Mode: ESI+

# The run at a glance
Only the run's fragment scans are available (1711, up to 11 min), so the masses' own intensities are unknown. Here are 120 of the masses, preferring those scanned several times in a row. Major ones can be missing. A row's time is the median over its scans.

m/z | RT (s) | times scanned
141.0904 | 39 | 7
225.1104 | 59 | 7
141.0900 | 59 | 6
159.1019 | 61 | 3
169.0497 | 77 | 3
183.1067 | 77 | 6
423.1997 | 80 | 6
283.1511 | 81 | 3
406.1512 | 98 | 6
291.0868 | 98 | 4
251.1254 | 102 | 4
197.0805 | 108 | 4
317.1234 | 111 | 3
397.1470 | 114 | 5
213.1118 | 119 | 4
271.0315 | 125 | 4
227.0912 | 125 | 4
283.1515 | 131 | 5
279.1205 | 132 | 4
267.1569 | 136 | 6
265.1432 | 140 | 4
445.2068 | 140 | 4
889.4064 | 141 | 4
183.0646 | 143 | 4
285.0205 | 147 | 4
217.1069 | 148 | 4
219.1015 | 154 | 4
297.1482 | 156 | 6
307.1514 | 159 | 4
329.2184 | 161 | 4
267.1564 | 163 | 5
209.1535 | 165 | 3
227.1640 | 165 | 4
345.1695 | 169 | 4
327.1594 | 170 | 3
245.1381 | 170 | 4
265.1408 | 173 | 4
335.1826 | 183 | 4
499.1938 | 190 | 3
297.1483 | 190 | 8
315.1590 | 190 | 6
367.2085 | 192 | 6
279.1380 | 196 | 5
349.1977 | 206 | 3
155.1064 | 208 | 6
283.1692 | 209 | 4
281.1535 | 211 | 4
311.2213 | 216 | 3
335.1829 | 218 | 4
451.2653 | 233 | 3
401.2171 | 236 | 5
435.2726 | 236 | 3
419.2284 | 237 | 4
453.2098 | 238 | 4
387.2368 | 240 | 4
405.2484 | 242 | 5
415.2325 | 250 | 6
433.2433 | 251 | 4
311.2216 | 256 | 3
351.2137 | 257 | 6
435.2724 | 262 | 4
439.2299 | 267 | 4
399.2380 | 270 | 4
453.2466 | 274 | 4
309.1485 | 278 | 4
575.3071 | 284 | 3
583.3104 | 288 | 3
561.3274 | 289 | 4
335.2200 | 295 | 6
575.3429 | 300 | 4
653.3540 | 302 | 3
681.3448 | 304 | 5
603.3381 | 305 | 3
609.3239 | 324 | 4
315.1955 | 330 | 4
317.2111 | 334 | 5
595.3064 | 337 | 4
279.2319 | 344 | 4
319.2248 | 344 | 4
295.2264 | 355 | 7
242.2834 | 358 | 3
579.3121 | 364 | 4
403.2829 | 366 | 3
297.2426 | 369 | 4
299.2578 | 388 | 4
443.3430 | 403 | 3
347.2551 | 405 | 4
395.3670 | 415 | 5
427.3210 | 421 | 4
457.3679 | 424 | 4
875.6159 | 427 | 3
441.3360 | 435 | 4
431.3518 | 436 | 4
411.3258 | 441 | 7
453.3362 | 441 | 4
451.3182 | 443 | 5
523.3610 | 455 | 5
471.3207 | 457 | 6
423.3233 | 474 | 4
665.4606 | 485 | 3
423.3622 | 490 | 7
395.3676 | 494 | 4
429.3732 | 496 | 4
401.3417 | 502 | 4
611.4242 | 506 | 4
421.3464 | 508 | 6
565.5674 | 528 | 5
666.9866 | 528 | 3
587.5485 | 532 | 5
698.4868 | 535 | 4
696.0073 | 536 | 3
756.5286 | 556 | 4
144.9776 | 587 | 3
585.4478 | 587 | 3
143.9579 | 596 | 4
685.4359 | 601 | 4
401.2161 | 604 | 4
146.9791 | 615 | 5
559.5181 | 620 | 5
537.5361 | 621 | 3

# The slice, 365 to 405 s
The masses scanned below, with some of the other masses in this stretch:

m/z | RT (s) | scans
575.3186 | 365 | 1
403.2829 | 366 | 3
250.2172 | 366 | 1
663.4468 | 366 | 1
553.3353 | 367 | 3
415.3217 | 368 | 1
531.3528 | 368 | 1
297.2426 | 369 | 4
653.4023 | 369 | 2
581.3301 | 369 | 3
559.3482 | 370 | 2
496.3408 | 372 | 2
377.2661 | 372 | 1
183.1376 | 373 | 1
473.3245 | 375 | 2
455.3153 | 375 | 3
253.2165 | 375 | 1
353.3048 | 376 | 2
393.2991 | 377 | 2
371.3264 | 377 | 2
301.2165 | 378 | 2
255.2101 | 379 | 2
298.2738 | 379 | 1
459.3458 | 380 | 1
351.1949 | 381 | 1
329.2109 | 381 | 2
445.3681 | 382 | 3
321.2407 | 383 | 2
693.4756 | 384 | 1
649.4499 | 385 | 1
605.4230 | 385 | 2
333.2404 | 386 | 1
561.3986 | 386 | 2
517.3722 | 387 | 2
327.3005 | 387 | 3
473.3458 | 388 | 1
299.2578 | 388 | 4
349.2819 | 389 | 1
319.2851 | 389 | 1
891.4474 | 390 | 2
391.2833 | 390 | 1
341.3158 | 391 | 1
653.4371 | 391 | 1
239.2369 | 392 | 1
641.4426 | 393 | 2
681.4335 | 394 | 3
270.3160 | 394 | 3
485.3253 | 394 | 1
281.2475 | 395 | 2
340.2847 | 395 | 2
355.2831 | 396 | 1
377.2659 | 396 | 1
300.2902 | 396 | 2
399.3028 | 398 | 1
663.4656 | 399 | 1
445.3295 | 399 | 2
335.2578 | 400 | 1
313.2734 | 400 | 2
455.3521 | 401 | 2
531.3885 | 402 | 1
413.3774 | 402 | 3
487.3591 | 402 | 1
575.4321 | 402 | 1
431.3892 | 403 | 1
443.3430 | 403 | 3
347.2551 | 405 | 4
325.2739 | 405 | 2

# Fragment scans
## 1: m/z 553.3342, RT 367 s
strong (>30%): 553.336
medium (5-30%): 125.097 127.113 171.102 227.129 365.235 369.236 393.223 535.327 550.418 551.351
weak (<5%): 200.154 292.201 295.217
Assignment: Ion formula probably C30H49O9+. This scan alone may not settle the call.

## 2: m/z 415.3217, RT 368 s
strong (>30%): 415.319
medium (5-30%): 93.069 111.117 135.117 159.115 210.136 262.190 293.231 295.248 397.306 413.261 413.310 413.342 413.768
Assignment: The ion is C27H43O3+. This scan alone may not settle the call.

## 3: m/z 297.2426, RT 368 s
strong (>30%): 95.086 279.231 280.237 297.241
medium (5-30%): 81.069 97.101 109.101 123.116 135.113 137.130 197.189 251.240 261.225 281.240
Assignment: The ion is C18H33O3+. (p = 1.00).
Peak formulas, by exact mass: 95.086: C7H11+; 97.101: C7H13+; 109.101: C8H13+; 123.116: C9H15+; 279.231: C18H31O2+; 297.241: C18H33O3+ (precursor)

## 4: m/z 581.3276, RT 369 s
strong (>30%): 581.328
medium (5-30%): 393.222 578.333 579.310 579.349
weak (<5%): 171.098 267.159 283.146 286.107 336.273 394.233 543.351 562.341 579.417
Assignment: The ion is C29H50NaO10+. This scan alone may not settle the call.

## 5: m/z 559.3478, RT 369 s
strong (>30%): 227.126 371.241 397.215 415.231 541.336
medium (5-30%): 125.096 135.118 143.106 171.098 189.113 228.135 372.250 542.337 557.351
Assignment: Ion formula probably C29H51O10+.
Peak formulas, by exact mass: 125.096: C8H13O+; 143.106: C8H15O2+; 371.241: C20H35O6+; 415.231: C21H35O8+; 541.336: C29H49O9+

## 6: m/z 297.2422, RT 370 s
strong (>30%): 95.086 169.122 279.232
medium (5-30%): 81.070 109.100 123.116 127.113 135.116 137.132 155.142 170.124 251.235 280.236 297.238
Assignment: The ion is C18H33O3+. (p = 1.00).
Peak formulas, by exact mass: 81.070: C6H9+; 95.086: C7H11+; 109.100: C8H13+; 123.116: C9H15+; 135.116: C10H15+; 137.132: C10H17+; 155.142: C10H19O+; 169.122: C10H17O2+; 279.232: C18H31O2+

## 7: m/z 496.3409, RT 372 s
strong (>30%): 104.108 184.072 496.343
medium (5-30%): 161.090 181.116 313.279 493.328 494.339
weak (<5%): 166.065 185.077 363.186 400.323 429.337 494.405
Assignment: Lipid: LPC 16:0 (C24H50NO7P, [M+H]+).
Peak formulas, by exact mass: 166.065: C12H8N+; 496.343: C24H51NO7P+ (precursor)

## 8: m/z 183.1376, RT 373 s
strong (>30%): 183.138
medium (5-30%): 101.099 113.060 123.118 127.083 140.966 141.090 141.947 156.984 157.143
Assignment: Ion formula probably C11H19O2+.

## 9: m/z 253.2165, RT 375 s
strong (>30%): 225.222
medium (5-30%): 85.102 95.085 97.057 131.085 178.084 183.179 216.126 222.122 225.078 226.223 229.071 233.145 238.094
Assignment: Ion formula probably C16H29O2+. (p = 0.87).
Chance of each structure for C16H28O2 [M+H]+: Cioteronel, CCC(CCCCC1CCC2CC(=O)CC12)OC (0.07); O=C1CCCCC=CCCCCCCCCCO1 (0.06); other (0.87)
Peak formulas, by exact mass: 95.085: C7H11+; 131.085: C10H11+; 225.222: C15H29O+

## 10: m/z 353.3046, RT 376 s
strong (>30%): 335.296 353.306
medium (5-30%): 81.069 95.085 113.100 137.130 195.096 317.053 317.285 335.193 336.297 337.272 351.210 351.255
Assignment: Ion C22H41O3+, likely [M+H]+ of C22H40O3; structure open.

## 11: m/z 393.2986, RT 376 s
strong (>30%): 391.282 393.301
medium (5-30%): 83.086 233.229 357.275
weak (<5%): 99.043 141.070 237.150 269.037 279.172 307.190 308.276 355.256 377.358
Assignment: Ion formula probably C24H41O4+. This scan alone may not settle the call.

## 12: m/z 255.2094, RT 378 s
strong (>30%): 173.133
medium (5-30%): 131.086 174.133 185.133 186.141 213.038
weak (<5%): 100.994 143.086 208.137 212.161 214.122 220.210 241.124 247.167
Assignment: The ion is C19H27+. May be an in-source fragment. (p = 0.92).
Peak formulas, by exact mass: 131.086: C10H11+; 143.086: C11H11+; 173.133: C13H17+; 185.133: C14H17+

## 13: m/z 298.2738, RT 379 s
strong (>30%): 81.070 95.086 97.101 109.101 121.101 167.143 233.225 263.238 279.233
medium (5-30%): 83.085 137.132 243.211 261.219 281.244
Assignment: The ion is C18H36NO2+. (p = 0.98).
Peak formulas, by exact mass: 81.070: C6H9+; 83.085: C6H11+; 95.086: C7H11+; 97.101: C7H13+; 109.101: C8H13+; 121.101: C9H13+; 137.132: C10H17+; 167.143: C11H19O+; 263.238: C18H31O+

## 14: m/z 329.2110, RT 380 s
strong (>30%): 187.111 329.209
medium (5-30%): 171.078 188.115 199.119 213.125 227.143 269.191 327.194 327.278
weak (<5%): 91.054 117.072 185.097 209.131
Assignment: Ion C21H29O3+, likely [M+H]+ of C21H28O3; structure open. (p = 0.98). Likely class: Prenol lipids.
Chance of each structure: methyl 7-oxodehydroabietate, COC(=O)C1(C)CCCC2(C)c3ccc(C(C)C)cc3C(=O)CC12 as [M+H]+ (0.38); COC(=O)C1(C)CCCC2(C)c3cc(O)c(C(C)C)cc3C=CC12 as [M+H]+ (0.08); COC(=O)C1(C)CCCC2(C)c3cc(OC)c(C(C)O)cc3CCC12 as [M+H-H2O]+ (0.04); other (0.50)
Peak formulas, by exact mass: 91.054: C7H7+; 187.111: C13H15O+; 227.143: C16H19O+; 329.209: C21H29O3+ (precursor)

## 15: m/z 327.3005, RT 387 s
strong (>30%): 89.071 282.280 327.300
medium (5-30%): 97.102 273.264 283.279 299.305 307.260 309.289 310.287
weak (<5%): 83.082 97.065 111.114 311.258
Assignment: The ion is C19H39N2O2+. (p = 0.97).
Chance of each structure for C19H38N2O2 [M+H]+: N-[(2S)-1-amino-1-oxopropan-2-yl]hexadecanamide, CCCCCCCCCCCCCCCC(=O)NC(C)C(N)=O (0.14); N-[2-(methylamino)-2-oxoethyl]hexadecanamide, CCCCCCCCCCCCCCCC(=O)NCC(=O)NC (0.13); N-[(2S)-1-amino-3-methyl-1-oxobutan-2-yl]tetradecanamide, CCCCCCCCCCCCCC(=O)NC(C(N)=O)C(C)C (0.05); other (0.68)
Peak formulas, by exact mass: 89.071: C3H9N2O+; 97.065: C6H9O+; 97.102: C7H13+; 282.280: C18H36NO+; 299.305: C18H39N2O+; 309.289: C19H37N2O+; 327.300: C19H39N2O2+ (precursor)

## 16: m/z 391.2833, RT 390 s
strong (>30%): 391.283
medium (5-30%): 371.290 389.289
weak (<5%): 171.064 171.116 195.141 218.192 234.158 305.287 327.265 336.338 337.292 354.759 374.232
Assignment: Ion formula probably C24H39O4+. This scan alone may not settle the call.

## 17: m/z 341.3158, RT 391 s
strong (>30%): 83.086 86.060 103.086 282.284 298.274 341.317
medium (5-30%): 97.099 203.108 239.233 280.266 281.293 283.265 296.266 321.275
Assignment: Ion formula probably C20H41N2O2+. This scan alone may not settle the call.

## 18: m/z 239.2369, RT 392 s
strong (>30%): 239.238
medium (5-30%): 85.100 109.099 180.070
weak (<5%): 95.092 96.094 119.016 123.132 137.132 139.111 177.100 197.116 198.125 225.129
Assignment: Ion C16H31O+, likely [M+H]+ of C16H30O; structure open.

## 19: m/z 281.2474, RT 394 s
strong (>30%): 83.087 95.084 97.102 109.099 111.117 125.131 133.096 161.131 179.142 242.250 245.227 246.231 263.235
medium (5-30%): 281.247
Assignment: The ion is C18H33O2+. This scan alone may not settle the call.

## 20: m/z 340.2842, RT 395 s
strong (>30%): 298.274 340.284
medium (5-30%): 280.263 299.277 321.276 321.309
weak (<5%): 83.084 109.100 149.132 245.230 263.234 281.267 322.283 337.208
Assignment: The ion is C20H38NO3+. (p = 0.98).
Peak formulas, by exact mass: 109.100: C8H13+; 149.132: C11H17+; 280.263: C18H34NO+; 298.274: C18H36NO2+; 340.284: C20H38NO3+ (precursor)

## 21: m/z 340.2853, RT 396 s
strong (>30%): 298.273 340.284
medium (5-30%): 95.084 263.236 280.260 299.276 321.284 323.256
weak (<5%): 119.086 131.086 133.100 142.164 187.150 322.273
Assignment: The ion is C20H38NO3+.

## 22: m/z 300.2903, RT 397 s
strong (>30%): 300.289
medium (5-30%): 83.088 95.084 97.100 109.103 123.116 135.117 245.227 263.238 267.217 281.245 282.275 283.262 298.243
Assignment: The ion is C18H38NO2+.

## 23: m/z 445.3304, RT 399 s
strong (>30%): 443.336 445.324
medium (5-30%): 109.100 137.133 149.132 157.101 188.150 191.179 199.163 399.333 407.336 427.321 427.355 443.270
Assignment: Ion formula probably C28H45O4+.

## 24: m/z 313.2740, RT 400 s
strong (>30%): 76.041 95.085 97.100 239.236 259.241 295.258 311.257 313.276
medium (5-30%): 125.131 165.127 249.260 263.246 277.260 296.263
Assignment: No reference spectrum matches. No formula scored well. Neutral losses: 3 H2O to 259.241. Small ions: 97.100 C7H13+.

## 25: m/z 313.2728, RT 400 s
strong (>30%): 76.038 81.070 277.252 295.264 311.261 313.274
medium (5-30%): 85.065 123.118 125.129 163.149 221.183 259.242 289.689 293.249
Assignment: Ion formula probably C19H37O3+.

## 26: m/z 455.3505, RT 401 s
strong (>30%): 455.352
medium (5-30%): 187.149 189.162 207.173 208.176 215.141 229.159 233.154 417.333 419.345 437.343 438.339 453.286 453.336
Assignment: Ion formula probably C30H47O3+.

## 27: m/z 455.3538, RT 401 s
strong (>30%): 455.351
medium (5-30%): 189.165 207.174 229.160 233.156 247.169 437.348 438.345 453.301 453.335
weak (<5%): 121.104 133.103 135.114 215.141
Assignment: The ion is C30H47O3+. This scan alone may not settle the call.

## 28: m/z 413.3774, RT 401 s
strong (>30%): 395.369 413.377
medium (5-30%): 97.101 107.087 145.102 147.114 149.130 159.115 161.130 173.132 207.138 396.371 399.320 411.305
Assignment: The ion is C29H49O+.

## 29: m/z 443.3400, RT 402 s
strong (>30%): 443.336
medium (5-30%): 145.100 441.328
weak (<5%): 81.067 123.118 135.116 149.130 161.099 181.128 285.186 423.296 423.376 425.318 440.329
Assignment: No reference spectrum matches. No formula scored well. Small ions: 135.116 C10H15+.

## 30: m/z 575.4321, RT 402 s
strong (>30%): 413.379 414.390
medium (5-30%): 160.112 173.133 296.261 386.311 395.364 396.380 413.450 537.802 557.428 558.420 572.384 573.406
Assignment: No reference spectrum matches. No formula scored well. Neutral losses: C6H10O5 to 413.379. Small ions: 160.112 C11H14N+.

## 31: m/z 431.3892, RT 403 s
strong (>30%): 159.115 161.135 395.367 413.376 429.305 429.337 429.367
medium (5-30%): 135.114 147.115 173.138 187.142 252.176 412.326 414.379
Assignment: The ion is C29H51O2+.

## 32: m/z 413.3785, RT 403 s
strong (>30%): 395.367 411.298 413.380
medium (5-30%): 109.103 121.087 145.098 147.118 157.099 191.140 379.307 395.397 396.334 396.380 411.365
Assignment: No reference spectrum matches. No formula scored well. Neutral losses: H2O to 395.367.

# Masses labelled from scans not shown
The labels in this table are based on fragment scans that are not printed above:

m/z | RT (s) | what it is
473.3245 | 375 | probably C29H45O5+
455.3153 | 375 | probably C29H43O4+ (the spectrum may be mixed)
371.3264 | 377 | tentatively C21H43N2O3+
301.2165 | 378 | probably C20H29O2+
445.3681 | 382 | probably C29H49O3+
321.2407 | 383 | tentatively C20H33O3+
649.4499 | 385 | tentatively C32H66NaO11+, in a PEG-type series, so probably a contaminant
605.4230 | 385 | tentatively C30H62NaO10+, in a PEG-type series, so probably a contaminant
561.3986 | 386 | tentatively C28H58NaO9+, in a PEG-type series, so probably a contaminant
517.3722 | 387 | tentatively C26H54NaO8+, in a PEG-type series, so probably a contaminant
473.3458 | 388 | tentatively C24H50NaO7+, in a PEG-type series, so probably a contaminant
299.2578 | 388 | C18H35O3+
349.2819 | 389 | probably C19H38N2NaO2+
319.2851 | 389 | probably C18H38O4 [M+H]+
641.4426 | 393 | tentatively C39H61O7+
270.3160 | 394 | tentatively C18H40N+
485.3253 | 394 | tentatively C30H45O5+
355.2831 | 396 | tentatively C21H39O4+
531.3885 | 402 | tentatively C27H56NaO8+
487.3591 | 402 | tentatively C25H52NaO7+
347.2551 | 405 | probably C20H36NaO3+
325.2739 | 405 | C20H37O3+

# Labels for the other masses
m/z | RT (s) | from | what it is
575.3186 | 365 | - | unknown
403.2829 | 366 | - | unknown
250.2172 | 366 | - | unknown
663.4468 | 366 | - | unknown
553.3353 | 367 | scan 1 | tentatively C30H49O9+
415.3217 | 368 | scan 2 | probably C27H43O3+
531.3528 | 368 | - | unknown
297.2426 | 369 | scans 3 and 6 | C18H33O3+
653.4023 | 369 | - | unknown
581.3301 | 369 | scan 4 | probably C29H50NaO10+
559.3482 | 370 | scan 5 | tentatively C29H51O10+
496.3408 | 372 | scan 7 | LPC 16:0, C24H50NO7P [M+H]+
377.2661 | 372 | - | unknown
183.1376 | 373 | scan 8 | tentatively C11H19O2+
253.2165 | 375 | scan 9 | tentatively C16H29O2+
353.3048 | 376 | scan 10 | probably C22H40O3 [M+H]+
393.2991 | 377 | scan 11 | tentatively C24H41O4+
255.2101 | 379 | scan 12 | probably C19H27+
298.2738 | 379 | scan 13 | C18H36NO2+
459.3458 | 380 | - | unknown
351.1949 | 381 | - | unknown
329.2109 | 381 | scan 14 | probably C21H28O3 [M+H]+
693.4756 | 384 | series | likely a PEG-type polymer or detergent, one of a series with steps of C2H4O
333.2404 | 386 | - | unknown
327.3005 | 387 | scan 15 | C19H39N2O2+
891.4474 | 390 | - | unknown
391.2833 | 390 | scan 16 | tentatively C24H39O4+
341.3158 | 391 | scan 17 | tentatively C20H41N2O2+
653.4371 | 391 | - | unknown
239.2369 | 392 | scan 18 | probably C16H30O [M+H]+
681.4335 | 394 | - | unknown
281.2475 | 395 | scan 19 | probably C18H33O2+
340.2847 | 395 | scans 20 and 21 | C20H38NO3+
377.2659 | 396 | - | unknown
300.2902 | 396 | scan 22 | probably C18H38NO2+
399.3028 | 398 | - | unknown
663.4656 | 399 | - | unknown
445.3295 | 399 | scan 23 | tentatively C28H45O4+
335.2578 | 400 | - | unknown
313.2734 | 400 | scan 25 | tentatively C19H37O3+
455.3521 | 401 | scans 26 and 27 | tentatively C30H47O3+
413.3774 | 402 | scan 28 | probably C29H49O+
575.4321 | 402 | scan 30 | unknown
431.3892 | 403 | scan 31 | probably C29H51O2+
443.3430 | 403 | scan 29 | unknown